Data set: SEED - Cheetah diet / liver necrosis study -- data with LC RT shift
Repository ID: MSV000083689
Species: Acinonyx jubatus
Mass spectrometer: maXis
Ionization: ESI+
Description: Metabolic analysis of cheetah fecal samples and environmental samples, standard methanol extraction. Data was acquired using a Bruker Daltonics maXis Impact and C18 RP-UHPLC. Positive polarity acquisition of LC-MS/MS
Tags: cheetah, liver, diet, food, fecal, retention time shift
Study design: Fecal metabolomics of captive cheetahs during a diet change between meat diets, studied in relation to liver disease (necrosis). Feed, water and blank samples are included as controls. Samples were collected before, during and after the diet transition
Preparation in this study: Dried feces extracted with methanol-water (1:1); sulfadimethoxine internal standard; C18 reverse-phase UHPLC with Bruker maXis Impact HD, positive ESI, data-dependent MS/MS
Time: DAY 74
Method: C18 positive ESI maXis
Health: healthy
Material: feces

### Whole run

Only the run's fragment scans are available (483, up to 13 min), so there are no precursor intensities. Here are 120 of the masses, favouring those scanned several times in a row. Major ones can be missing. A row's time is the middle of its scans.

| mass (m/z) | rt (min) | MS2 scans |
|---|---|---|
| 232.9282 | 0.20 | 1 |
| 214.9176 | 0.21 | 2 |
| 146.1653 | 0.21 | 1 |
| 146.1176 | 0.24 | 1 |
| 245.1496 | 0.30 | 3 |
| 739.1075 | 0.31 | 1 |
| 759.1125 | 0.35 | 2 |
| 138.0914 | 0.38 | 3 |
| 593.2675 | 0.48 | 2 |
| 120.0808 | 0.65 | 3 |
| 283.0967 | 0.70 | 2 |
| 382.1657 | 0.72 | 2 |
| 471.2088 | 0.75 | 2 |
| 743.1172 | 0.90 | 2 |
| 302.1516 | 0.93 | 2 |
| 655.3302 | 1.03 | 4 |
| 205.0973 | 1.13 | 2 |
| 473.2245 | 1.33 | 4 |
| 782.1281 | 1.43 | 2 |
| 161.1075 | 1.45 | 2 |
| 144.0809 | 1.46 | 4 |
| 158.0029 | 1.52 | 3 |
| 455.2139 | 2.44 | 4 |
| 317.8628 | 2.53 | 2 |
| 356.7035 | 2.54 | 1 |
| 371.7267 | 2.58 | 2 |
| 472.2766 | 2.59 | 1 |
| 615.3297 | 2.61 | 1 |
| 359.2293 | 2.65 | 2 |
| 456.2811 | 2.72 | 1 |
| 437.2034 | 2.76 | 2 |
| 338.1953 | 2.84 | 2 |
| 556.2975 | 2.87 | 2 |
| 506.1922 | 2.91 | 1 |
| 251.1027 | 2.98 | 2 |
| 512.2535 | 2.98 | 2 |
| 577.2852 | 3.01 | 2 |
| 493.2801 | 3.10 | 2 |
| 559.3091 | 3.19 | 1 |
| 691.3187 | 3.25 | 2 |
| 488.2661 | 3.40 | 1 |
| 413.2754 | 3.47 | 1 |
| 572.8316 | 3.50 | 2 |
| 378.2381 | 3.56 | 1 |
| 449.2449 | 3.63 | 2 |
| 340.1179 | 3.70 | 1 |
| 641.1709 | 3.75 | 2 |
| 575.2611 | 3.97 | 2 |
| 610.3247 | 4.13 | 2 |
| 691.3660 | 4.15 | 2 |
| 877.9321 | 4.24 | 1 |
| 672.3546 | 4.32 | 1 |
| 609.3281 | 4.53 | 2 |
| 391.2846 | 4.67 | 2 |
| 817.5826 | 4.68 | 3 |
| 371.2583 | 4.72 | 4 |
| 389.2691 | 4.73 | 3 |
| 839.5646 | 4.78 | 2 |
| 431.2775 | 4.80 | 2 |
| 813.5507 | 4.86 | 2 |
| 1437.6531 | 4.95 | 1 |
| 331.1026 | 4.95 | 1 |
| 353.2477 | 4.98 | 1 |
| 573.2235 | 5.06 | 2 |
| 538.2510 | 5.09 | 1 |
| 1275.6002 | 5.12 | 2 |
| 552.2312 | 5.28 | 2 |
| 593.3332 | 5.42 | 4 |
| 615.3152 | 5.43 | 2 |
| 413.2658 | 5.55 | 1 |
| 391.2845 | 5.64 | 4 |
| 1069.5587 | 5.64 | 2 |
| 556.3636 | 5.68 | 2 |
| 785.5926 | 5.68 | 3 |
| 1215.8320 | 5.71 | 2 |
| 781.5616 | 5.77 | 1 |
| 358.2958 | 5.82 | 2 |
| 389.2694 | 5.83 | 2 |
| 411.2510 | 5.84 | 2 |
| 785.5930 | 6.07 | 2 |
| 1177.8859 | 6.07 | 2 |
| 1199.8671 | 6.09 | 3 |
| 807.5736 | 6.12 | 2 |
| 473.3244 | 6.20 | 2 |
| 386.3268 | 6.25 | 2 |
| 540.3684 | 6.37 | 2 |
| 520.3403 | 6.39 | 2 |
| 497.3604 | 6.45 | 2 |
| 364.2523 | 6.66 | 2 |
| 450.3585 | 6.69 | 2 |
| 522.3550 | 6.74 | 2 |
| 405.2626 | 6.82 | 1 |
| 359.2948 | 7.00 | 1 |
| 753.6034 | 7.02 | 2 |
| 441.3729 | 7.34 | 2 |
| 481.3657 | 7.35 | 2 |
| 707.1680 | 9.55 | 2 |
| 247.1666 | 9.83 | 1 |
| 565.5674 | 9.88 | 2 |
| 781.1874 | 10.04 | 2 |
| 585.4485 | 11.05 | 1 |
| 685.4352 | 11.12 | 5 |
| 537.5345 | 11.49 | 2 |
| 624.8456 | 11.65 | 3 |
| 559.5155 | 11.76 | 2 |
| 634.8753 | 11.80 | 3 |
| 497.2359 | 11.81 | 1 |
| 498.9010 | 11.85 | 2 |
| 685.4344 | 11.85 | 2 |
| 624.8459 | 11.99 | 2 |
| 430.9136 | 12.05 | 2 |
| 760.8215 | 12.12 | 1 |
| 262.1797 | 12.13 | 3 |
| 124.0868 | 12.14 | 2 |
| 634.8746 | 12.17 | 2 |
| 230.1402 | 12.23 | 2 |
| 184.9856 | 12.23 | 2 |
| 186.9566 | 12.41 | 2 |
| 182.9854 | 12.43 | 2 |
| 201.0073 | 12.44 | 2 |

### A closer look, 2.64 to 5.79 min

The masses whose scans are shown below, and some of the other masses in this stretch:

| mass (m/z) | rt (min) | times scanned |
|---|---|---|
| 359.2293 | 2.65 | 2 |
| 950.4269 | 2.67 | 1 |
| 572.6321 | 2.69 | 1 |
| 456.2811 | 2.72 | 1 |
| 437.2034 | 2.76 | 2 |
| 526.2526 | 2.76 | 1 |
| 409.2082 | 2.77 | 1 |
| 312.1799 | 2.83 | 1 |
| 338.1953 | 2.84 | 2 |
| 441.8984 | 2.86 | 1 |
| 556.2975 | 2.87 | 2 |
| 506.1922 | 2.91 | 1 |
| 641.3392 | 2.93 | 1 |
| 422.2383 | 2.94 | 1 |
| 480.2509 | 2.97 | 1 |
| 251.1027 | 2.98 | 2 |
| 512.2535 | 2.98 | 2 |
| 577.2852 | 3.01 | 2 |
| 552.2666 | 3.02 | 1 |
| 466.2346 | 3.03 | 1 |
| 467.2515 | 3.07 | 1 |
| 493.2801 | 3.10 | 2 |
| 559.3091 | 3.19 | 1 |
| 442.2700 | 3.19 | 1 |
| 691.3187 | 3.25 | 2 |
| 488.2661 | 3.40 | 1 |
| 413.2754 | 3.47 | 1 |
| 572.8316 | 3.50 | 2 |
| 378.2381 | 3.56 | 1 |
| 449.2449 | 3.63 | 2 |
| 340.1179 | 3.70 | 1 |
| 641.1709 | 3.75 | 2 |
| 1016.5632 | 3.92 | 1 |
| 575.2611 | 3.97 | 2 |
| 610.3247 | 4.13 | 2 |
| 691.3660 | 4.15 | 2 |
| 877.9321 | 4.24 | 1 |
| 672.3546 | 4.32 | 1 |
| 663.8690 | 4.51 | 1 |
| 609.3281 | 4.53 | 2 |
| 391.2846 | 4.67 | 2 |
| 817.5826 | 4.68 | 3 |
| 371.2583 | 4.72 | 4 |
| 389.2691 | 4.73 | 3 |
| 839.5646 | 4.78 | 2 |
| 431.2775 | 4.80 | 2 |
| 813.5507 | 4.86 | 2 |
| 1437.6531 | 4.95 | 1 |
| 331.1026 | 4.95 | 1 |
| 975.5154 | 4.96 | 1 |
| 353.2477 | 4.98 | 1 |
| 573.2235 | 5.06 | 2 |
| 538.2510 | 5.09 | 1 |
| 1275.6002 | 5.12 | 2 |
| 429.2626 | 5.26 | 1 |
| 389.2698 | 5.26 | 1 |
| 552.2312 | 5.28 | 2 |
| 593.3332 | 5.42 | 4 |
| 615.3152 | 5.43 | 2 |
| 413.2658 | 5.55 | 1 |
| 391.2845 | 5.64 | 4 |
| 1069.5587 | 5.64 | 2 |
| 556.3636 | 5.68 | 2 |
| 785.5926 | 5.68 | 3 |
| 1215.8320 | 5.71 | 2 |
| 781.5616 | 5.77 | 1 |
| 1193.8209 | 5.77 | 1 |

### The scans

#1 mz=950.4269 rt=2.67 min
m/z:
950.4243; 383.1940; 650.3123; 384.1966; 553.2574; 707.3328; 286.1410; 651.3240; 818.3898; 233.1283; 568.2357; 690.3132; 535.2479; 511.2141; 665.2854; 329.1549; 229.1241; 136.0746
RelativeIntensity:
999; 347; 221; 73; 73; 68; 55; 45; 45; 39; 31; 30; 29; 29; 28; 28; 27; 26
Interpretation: Unknown.

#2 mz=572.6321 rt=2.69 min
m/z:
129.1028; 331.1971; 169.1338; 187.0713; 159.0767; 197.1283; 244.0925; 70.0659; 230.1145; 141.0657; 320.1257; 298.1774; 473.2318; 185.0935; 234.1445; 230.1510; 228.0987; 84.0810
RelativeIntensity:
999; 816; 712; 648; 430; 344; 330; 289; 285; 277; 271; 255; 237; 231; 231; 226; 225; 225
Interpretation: Low-mass fragments fit 169.1338 C9H17N2O+, 159.0767 C6H11N2O3+, 141.0657 C6H9N2O2+, 129.1028 C6H13N2O+, 84.0810 C5H10N+. Commonly read as 84.0810 (lysine or pipecolate immonium), though other structures fit.

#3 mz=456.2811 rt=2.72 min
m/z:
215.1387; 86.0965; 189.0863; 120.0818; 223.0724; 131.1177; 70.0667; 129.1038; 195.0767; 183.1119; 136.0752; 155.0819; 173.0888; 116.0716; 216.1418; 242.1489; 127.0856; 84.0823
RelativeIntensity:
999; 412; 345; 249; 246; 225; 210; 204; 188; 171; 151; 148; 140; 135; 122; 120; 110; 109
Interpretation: Ion formula probably C21H38N5O6+. The call may need more than this one scan.
Peak assignments:
86.0965 C5H12N+
116.0716 C5H10NO2+
120.0818 C8H10N+
131.1177 C6H15N2O+
136.0752 C8H10NO+
155.0819 C7H11N2O2+
183.1119 C7H13N5O+•
189.0863 C7H13N2O4+
195.0767 C9H11N2O3+
215.1387 C10H19N2O3+
223.0724 C10H11N2O4+

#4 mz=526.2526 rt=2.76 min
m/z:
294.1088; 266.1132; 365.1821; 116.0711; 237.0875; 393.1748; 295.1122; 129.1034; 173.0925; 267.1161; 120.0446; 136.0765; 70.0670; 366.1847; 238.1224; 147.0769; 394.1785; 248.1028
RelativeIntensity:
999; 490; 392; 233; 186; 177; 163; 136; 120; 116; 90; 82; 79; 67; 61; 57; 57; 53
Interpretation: Low-mass fragments fit 173.0925 C7H13N2O3+, 147.0769 C5H11N2O3+, 116.0711 C5H10NO2+.

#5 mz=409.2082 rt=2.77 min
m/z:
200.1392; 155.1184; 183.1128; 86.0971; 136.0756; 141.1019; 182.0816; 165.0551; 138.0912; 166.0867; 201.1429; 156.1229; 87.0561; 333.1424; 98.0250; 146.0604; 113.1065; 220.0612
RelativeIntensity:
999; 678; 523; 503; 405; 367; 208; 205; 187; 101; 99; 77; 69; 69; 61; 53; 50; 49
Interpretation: Tentatively Asn-Leu-Tyr, CC(C)CC(NC(=O)C(N)CC(N)=O)C(=O)NC(Cc1ccc(O)cc1)C(=O)O or a related isomer (C19H28N4O6, [M+H]+).
Peak assignments:
86.0971 C5H12N+
87.0561 C3H7N2O+
113.1065 C6H13N2+
136.0756 C8H10NO+
138.0912 C8H12NO+
141.1019 C7H13N2O+
146.0604 C9H8NO+
155.1184 C8H15N2O+
165.0551 C9H9O3+
166.0867 C9H12NO2+
182.0816 C9H12NO3+
183.1128 C9H15N2O2+
200.1392 C9H18N3O2+
220.0612 C11H10NO4+
Structure candidates for C19H28N4O6 [M+H]+, most likely first:
Asn-Leu-Tyr, CC(C)CC(NC(=O)C(N)CC(N)=O)C(=O)NC(Cc1ccc(O)cc1)C(=O)O (42%)
Asn-Ile-Tyr, CCC(C)C(NC(=O)C(N)CC(N)=O)C(=O)NC(Cc1ccc(O)cc1)C(=O)O (10%)
none of these (48%)

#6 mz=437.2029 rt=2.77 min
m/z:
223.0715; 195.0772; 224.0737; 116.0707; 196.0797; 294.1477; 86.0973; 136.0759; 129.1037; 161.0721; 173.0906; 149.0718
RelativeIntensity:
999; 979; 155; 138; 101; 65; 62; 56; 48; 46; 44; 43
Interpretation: Ion formula probably C20H29N4O7+.
Peak assignments:
86.0973 C5H12N+
116.0707 C5H10NO2+
136.0759 C8H10NO+
149.0718 C8H9N2O+
161.0721 C9H9N2O+
195.0772 C9H11N2O3+
223.0715 C10H11N2O4+

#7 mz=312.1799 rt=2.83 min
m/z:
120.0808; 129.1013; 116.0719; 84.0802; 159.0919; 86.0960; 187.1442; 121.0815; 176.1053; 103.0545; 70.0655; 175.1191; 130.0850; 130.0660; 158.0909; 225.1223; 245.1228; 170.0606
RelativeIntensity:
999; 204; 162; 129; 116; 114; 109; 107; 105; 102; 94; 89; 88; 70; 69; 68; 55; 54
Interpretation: Ion formula probably C16H26NO5+. The call may need more than this one scan.
Peak assignments:
70.0655 C4H8N+
84.0802 C5H10N+
86.0960 C5H12N+
103.0545 C8H7+
120.0808 C8H10N+
130.0660 C9H8N+
170.0606 C11H8NO+

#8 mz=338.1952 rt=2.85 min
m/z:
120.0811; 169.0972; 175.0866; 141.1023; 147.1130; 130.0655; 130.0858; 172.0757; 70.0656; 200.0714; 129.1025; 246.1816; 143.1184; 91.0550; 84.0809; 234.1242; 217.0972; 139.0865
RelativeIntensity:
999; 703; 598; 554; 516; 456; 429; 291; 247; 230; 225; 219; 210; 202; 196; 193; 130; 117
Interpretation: Low-mass fragments fit 147.1130 C6H15N2O2+, 143.1184 C7H15N2O+, 141.1023 C7H13N2O+, 139.0865 C7H11N2O+, 130.0655 C9H8N+, 129.1025 C6H13N2O+, 120.0811 C8H10N+, 84.0809 C5H10N+, 70.0656 C4H8N+. Commonly read as 130.0655 (indole methylene), 120.0811 (phenylalanine immonium), 84.0809 (lysine or pipecolate immonium), though other structures fit.

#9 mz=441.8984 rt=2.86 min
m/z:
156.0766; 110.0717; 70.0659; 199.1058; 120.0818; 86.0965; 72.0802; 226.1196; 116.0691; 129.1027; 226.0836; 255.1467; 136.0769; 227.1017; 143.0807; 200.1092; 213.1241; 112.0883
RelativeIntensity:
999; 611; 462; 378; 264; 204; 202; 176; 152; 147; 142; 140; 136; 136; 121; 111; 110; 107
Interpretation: Low-mass fragments fit 156.0766 C6H10N3O2+, 129.1027 C6H13N2O+, 110.0717 C5H8N3+, 86.0965 C5H12N+. Commonly read as 110.0717 (histidine immonium), 86.0965 (leucine or isoleucine immonium), though other structures fit.

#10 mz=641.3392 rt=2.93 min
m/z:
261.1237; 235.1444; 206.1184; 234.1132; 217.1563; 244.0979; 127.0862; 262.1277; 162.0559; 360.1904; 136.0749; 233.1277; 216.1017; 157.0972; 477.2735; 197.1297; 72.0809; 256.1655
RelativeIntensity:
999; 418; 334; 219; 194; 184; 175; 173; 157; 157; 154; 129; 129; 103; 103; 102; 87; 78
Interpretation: Low-mass fragments fit 157.0972 C7H13N2O2+, 72.0809 C4H10N+.

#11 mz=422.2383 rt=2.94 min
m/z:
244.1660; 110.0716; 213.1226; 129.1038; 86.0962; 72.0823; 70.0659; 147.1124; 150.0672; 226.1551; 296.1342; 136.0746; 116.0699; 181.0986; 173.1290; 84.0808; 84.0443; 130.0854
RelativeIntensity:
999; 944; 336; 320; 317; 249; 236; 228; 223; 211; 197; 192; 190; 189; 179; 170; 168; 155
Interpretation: Low-mass fragments fit 173.1290 C8H17N2O2+, 147.1124 C6H15N2O2+, 110.0716 C5H8N3+, 86.0962 C5H12N+, 84.0808 C5H10N+, 84.0443 C4H6NO+. Commonly read as 110.0716 (histidine immonium), 86.0962 (leucine or isoleucine immonium), 84.0808 (lysine or pipecolate immonium), though other structures fit.

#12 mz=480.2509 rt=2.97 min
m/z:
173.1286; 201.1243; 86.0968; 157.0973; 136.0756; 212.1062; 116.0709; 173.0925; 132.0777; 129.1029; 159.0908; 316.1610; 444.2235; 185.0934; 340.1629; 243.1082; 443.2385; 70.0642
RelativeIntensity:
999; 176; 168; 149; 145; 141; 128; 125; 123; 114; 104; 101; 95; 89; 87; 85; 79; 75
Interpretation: Low-mass fragments fit 173.1286 C8H17N2O2+, 173.0925 C7H13N2O3+, 157.0973 C7H13N2O2+, 136.0756 C8H10NO+, 129.1029 C6H13N2O+, 116.0709 C5H10NO2+, 86.0968 C5H12N+. Commonly read as 86.0968 (leucine or isoleucine immonium), though other structures fit.

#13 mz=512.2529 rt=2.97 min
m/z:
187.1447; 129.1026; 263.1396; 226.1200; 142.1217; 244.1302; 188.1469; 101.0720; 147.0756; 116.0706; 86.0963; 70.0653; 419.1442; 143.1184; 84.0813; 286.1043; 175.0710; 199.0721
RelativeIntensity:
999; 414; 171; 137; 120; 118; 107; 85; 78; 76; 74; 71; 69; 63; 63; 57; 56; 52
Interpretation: Low-mass fragments fit 143.1184 C7H15N2O+, 129.1026 C6H13N2O+, 116.0706 C5H10NO2+, 86.0963 C5H12N+, 84.0813 C5H10N+, 70.0653 C4H8N+.

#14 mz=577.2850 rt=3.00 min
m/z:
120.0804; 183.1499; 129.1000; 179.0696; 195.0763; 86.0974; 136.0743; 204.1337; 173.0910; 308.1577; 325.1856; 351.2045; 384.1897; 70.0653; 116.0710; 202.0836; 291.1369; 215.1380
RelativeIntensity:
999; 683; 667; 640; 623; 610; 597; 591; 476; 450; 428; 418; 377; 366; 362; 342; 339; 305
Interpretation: Low-mass fragments fit 120.0804 C8H10N+, 116.0710 C5H10NO2+, 70.0653 C4H8N+. Commonly read as 120.0804 (phenylalanine immonium), 70.0653 (proline immonium), though other structures fit.

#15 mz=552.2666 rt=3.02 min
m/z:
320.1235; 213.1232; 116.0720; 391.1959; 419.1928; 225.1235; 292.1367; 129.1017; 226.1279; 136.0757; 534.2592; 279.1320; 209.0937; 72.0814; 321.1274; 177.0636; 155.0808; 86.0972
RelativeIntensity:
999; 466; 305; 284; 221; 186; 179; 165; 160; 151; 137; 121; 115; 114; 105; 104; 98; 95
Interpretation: Low-mass fragments fit 136.0757 C8H10NO+, 86.0972 C5H12N+, 72.0814 C4H10N+. Commonly read as 136.0757 (tyrosine immonium), though other structures fit.

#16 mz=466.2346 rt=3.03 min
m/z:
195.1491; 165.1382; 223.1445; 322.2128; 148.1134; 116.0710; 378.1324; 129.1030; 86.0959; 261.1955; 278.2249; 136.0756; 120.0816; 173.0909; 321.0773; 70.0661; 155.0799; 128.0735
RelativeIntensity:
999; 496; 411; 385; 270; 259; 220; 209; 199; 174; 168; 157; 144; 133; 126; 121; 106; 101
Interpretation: Ion C26H32N3O5+, likely [M+H]+ of C26H31N3O5; structure open. This scan alone may not settle the call.
Peak assignments:
70.0661 C4H8N+
86.0959 C5H12N+
116.0710 C5H10NO2+
120.0816 C8H10N+
129.1030 C6H13N2O+
136.0756 C8H10NO+
165.1382 C10H17N2+
195.1491 C11H19N2O+
223.1445 C12H19N2O2+
261.1955 C16H25N2O+
321.0773 C19H13O5+
Structure candidates for C26H31N3O5 [M+H]+, most likely first:
COc1cc2ccc1Oc1cc(ccc1O)C=CC(=O)NCCCCNCCCNC(=O)C=C2 (15%)
COc1cc2ccc1C=CC(=O)NCCCCNCCCNC(=O)C=Cc1ccc(O)c(c1)O2 (13%)
none of these (72%)

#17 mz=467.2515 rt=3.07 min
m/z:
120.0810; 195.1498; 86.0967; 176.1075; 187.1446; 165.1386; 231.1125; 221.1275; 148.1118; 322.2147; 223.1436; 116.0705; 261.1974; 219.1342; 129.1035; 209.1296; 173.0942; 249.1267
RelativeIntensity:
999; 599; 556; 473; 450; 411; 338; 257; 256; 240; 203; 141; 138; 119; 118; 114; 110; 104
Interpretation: Ion C22H35N4O7+, likely [M+H]+ of C22H34N4O7; structure open.
Peak assignments:
86.0967 C5H12N+
116.0705 C5H10NO2+
120.0810 C8H10N+
148.1118 C10H14N+
165.1386 C10H17N2+
173.0942 C10H11N3+•
176.1075 C11H14NO+
187.1446 C9H19N2O2+
195.1498 C11H19N2O+
209.1296 C11H17N2O2+
219.1342 C9H19N2O4+
223.1436 C12H19N2O2+
231.1125 C13H15N2O2+
261.1974 C16H25N2O+
Structure candidates for C22H34N4O7 [M+H]+, most likely first:
CC(C)CC(NC(=O)C(NC(=O)C(N)Cc1ccccc1)C(C)O)C(=O)NC(CO)C(=O)O (in silico) (11%)
CCC(C)C(NC(=O)C(NC(=O)C(N)Cc1ccccc1)C(C)O)C(=O)NC(CO)C(=O)O (in silico) (4%)
none of these (85%)

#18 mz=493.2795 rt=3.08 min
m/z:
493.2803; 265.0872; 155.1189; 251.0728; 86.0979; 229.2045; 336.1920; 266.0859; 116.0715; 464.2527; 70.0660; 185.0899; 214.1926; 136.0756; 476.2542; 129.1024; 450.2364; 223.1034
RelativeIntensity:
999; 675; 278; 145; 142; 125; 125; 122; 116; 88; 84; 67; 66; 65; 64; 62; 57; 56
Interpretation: Ion C28H37N4O4+, likely [M+H]+ of C28H36N4O4; structure open. This scan alone may not settle the call.
Peak assignments:
70.0660 C4H8N+
116.0715 C5H10NO2+
129.1024 C6H13N2O+
136.0756 C8H10NO+
155.1189 C8H15N2O+
265.0872 C17H13O3+
336.1920 C17H26N3O4+
476.2542 C28H34N3O4+ (NH3 lost)
493.2803 precursor
Structure candidates for C28H36N4O4 [M+H]+, most likely first:
O=C1C2c3cc(ccc3OC2c2ccc(O)cc2)C2CC(O)=NCCCN1CCCCNCCCN2 (27%)
O=C1CC2NCCCCNCCCN(CCCN1)C(=O)C1c3cc2ccc3OC1c1ccc(O)cc1 (6%)
O=C1CC2NCCCNCCCCN(CCCN1)C(=O)C=Cc1ccc(O)c(c1)Oc1ccc2cc1 (6%)
O=C1CC2NCCCNCCCCN(CCCN1)C(=O)C1c3c(cccc32)OC1c1ccc(O)cc1 (5%)
none of these (56%)

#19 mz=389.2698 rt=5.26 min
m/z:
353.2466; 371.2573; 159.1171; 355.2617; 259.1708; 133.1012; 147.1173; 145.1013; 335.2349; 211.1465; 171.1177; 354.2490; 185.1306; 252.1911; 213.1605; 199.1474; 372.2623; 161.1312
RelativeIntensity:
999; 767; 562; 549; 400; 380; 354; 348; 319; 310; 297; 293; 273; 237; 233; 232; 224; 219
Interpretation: Ion formula C24H37O4+; adduct and structure open.
Peak assignments:
133.1012 C10H13+
145.1013 C11H13+
147.1173 C11H15+
159.1171 C12H15+
171.1177 C13H15+
199.1474 C15H19+
353.2466 C24H33O2+ (2 H2O lost)
371.2573 C24H35O3+ (H2O lost)

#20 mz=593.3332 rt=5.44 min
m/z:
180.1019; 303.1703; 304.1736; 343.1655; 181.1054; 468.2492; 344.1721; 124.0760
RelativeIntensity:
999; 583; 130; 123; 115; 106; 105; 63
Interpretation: Ion C33H45N4O6+, likely [M+H]+ of C33H44N4O6; structure open.
Peak assignments:
124.0760 C7H10NO+
180.1019 C10H14NO2+
303.1703 C17H23N2O3+
343.1655 C19H23N2O4+
344.1721 C19H24N2O4+•
468.2492 C26H34N3O5+
Structure candidates for C33H44N4O6 [M+H]+, most likely first:
Urobilinogen, CCC1=C(C)C(Cc2[nH]c(Cc3[nH]c(CC4NC(=O)C(C)=C4CC)c(C)c3CCC(=O)O)c(CCC(=O)O)c2C)NC1=O (47%)
CCC1=C(C)C(Cc2[nH]c(Cc3[nH]c(CC4NC(=O)C(CC)=C4C)c(C)c3CCC(=O)O)c(CCC(=O)O)c2C)NC1=O (14%)
none of these (39%)

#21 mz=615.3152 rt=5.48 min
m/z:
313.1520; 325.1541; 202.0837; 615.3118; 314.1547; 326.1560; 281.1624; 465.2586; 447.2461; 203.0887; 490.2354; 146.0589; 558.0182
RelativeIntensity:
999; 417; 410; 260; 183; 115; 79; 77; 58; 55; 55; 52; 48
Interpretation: Appears at about the same time as scan 20, and the two masses fit one molecule, C33H44N4O6, as [M+H]+ there and [M+Na]+ here. Likely Urobilinogen, CCC1=C(C)C(Cc2[nH]c(Cc3[nH]c(CC4NC(=O)C(C)=C4CC)c(C)c3CCC(=O)O)c(CCC(=O)O)c2C)NC1=O (C33H44N4O6, [M+Na]+).
Peak assignments:
202.0837 C10H13NNaO2+
281.1624 C16H22N2NaO+
325.1541 C19H21N2O3+
447.2461 C22H36N2NaO6+
615.3118 precursor
Structure candidates for C33H44N4O6 [M+Na]+, most likely first:
Urobilinogen, CCC1=C(C)C(Cc2[nH]c(Cc3[nH]c(CC4NC(=O)C(C)=C4CC)c(C)c3CCC(=O)O)c(CCC(=O)O)c2C)NC1=O (72%)
CCC1=C(C)C(Cc2[nH]c(Cc3[nH]c(CC4NC(=O)C(CC)=C4C)c(C)c3CCC(=O)O)c(CCC(=O)O)c2C)NC1=O (8%)
none of these (20%)

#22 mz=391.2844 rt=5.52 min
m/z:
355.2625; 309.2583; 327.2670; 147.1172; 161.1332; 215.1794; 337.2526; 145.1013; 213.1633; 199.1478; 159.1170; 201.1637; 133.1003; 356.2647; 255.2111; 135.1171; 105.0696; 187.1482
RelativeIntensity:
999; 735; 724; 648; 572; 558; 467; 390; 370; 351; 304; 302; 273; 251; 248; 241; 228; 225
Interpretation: [M+H]+ of 12-Ketolithocholic acid (C24H38O4); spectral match. C1CC(C(C)CCC(=O)O)C2(C)C(=O)CC3C(CCC4CC(O)CCC43C)C12.
Peak assignments:
105.0696 C8H9+
135.1171 C10H15+
145.1013 C11H13+
147.1172 C11H15+
159.1170 C12H15+
161.1332 C12H17+
187.1482 C14H19+
199.1478 C15H19+
201.1637 C15H21+
213.1633 C16H21+
215.1794 C16H23+
309.2583 C23H33+
337.2526 C24H33O+ (3 H2O lost)
355.2625 C24H35O2+ (2 H2O lost)

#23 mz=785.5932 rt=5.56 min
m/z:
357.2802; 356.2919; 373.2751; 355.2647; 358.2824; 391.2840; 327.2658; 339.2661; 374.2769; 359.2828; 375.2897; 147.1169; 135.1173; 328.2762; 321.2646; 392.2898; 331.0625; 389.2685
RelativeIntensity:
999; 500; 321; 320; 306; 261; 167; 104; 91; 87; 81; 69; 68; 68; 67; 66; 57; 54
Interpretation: Ion formula C48H81O8+; adduct and structure open.
Peak assignments:
135.1173 C10H15+
147.1169 C11H15+
321.2646 C17H37O5+
355.2647 C24H35O2+
357.2802 C24H37O2+
373.2751 C24H37O3+
375.2897 C24H39O3+
389.2685 C24H37O4+
391.2840 C24H39O4+

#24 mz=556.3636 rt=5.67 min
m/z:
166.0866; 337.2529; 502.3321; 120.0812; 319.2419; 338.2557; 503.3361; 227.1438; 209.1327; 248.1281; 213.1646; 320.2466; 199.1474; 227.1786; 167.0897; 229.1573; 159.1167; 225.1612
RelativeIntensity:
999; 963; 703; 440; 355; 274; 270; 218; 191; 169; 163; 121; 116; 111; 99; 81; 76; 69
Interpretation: Level 2: Phe-CA | C33H49NO6 | [M+H]+ | CC(CCC(=O)NC(Cc1ccccc1)C(=O)O)C1CCC2C3C(O)CC4CC(O)CCC4(C)C3CC(O)C12C.
Peak assignments:
120.0812 C8H10N+ phenylalanine immonium
159.1167 C12H15+
166.0866 C9H12NO2+ from *NC(Cc1ccccc1)C(=O)O
199.1474 C15H19+
209.1327 C16H17+
213.1646 C16H21+
227.1438 C16H19O+
248.1281 C14H18NO3+ from *C(C)CCC(=O)NC(Cc1ccccc1)C(=O)O
319.2419 C24H31+
337.2529 C24H33O+
502.3321 C33H44NO3+ (3 H2O lost)

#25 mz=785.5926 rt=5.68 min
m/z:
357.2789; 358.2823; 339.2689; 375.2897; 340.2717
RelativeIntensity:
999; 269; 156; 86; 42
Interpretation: Ion formula C48H81O8+; adduct and structure open. Likely class: Steroids and steroid derivatives.
Peak assignments:
339.2689 C24H35O+
357.2789 C24H37O2+
375.2897 C24H39O3+

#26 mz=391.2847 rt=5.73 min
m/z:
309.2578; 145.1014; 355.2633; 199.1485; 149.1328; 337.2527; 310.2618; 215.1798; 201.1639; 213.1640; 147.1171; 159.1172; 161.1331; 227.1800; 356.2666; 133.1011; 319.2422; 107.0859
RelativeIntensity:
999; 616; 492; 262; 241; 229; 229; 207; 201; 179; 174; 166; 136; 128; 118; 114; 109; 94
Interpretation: [M+H]+, C24H38O4, CC(CCC(=O)O)C1CCC2C3CCC4CC(O)CCC4(C)C3CC(=O)C12C, 12-Ketolithocholic acid [level 2].
Peak assignments:
107.0859 C8H11+
133.1011 C10H13+
145.1014 C11H13+
147.1171 C11H15+
149.1328 C11H17+
159.1172 C12H15+
161.1331 C12H17+
199.1485 C15H19+
201.1639 C15H21+
213.1640 C16H21+
215.1798 C16H23+
227.1800 C17H23+
309.2578 C23H33+
319.2422 C24H31+
337.2527 C24H33O+ (3 H2O lost)
355.2633 C24H35O2+ (2 H2O lost)

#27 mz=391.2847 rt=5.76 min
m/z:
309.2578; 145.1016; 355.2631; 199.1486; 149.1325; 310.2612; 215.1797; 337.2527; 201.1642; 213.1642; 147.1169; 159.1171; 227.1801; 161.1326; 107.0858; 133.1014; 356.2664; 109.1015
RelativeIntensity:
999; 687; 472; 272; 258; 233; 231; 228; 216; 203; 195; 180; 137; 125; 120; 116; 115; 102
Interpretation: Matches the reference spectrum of 12-Ketolithocholic acid. Formula C24H38O4, ion [M+H]+, structure CC(CCC(=O)O)C1CCC2C3CCC4CC(O)CCC4(C)C3CC(=O)C12C.
Peak assignments:
107.0858 C8H11+
109.1015 C8H13+
133.1014 C10H13+
145.1016 C11H13+
147.1169 C11H15+
149.1325 C11H17+
159.1171 C12H15+
161.1326 C12H17+
199.1486 C15H19+
201.1642 C15H21+
213.1642 C16H21+
215.1797 C16H23+
227.1801 C17H23+
309.2578 C23H33+
337.2527 C24H33O+ (3 H2O lost)
355.2631 C24H35O2+ (2 H2O lost)

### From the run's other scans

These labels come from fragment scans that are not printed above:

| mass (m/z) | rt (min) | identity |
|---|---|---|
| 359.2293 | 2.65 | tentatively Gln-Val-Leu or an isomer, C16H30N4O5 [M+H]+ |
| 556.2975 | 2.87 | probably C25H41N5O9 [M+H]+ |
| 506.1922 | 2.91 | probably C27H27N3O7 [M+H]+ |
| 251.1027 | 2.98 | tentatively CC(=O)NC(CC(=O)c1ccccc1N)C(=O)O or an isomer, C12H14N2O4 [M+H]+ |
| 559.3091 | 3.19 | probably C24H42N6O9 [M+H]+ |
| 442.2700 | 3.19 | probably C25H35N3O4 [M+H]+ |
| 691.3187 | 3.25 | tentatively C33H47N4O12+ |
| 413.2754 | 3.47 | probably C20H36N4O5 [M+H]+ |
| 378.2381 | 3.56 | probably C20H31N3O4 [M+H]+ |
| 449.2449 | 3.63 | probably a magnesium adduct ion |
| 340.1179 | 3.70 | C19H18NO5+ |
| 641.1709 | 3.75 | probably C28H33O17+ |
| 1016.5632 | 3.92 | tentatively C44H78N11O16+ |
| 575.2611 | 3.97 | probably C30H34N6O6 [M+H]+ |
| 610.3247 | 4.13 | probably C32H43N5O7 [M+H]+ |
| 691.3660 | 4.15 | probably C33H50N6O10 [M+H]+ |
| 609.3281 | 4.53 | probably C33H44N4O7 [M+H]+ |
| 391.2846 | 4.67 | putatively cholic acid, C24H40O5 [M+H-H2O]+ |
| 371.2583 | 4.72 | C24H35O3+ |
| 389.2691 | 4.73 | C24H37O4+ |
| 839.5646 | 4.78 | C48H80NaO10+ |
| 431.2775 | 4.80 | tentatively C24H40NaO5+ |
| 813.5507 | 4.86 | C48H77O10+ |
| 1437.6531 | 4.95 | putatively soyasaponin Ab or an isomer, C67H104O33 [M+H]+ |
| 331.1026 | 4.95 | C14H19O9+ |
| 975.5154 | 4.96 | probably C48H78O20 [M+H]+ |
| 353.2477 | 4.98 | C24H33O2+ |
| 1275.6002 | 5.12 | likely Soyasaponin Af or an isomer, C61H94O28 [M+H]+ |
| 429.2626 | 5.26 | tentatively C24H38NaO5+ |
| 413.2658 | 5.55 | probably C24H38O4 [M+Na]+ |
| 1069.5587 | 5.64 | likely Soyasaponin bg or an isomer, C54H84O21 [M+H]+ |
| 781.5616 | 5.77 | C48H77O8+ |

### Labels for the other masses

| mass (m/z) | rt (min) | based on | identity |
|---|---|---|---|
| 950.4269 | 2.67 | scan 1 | not assigned |
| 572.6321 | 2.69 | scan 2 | not assigned |
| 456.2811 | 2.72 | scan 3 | tentatively C21H38N5O6+ |
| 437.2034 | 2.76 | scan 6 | tentatively C20H29N4O7+ |
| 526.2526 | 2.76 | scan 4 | not assigned |
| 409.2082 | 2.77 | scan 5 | tentatively Asn-Leu-Tyr or an isomer, C19H28N4O6 [M+H]+ |
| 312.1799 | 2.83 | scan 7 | tentatively C16H26NO5+ |
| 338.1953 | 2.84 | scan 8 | not assigned |
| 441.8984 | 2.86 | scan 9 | not assigned |
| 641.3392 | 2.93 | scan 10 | not assigned |
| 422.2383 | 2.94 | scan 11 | not assigned |
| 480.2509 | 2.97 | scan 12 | not assigned |
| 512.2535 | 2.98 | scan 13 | not assigned |
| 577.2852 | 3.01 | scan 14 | not assigned |
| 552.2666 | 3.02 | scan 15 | not assigned |
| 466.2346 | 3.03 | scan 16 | probably C26H31N3O5 [M+H]+ |
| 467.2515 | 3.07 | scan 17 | probably C22H34N4O7 [M+H]+ |
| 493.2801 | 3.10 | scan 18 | probably C28H36N4O4 [M+H]+ |
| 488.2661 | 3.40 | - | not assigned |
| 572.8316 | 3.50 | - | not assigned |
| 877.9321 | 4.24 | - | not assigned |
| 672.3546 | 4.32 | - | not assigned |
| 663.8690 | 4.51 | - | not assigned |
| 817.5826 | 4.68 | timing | probably [2M+H]+ of the molecule that gives 391.2846 (putatively cholic acid) |
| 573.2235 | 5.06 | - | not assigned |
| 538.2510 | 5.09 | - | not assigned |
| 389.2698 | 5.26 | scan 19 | C24H37O4+ |
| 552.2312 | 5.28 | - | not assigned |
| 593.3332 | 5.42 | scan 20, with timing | probably [M+H]+ of the molecule that gives 615.3152 (likely Urobilinogen) |
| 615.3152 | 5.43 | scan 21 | likely Urobilinogen, C33H44N4O6 [M+Na]+ |
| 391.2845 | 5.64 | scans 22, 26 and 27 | putatively 12-Ketolithocholic acid, C24H38O4 [M+H]+ |
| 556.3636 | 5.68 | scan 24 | putatively Phe-CA, C33H49NO6 [M+H]+ |
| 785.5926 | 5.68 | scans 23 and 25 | C48H81O8+ |
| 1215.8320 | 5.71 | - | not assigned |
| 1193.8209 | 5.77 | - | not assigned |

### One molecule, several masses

- At 4.67 min, 2 masses probably come from one molecule, putatively cholic acid (C24H40O5): 391.2846 [M+H-H2O]+ and 817.5826 [2M+H]+.
- At 5.43 min, 2 masses probably come from one molecule, likely Urobilinogen (C33H44N4O6): 615.3152 [M+Na]+ and 593.3332 [M+H]+.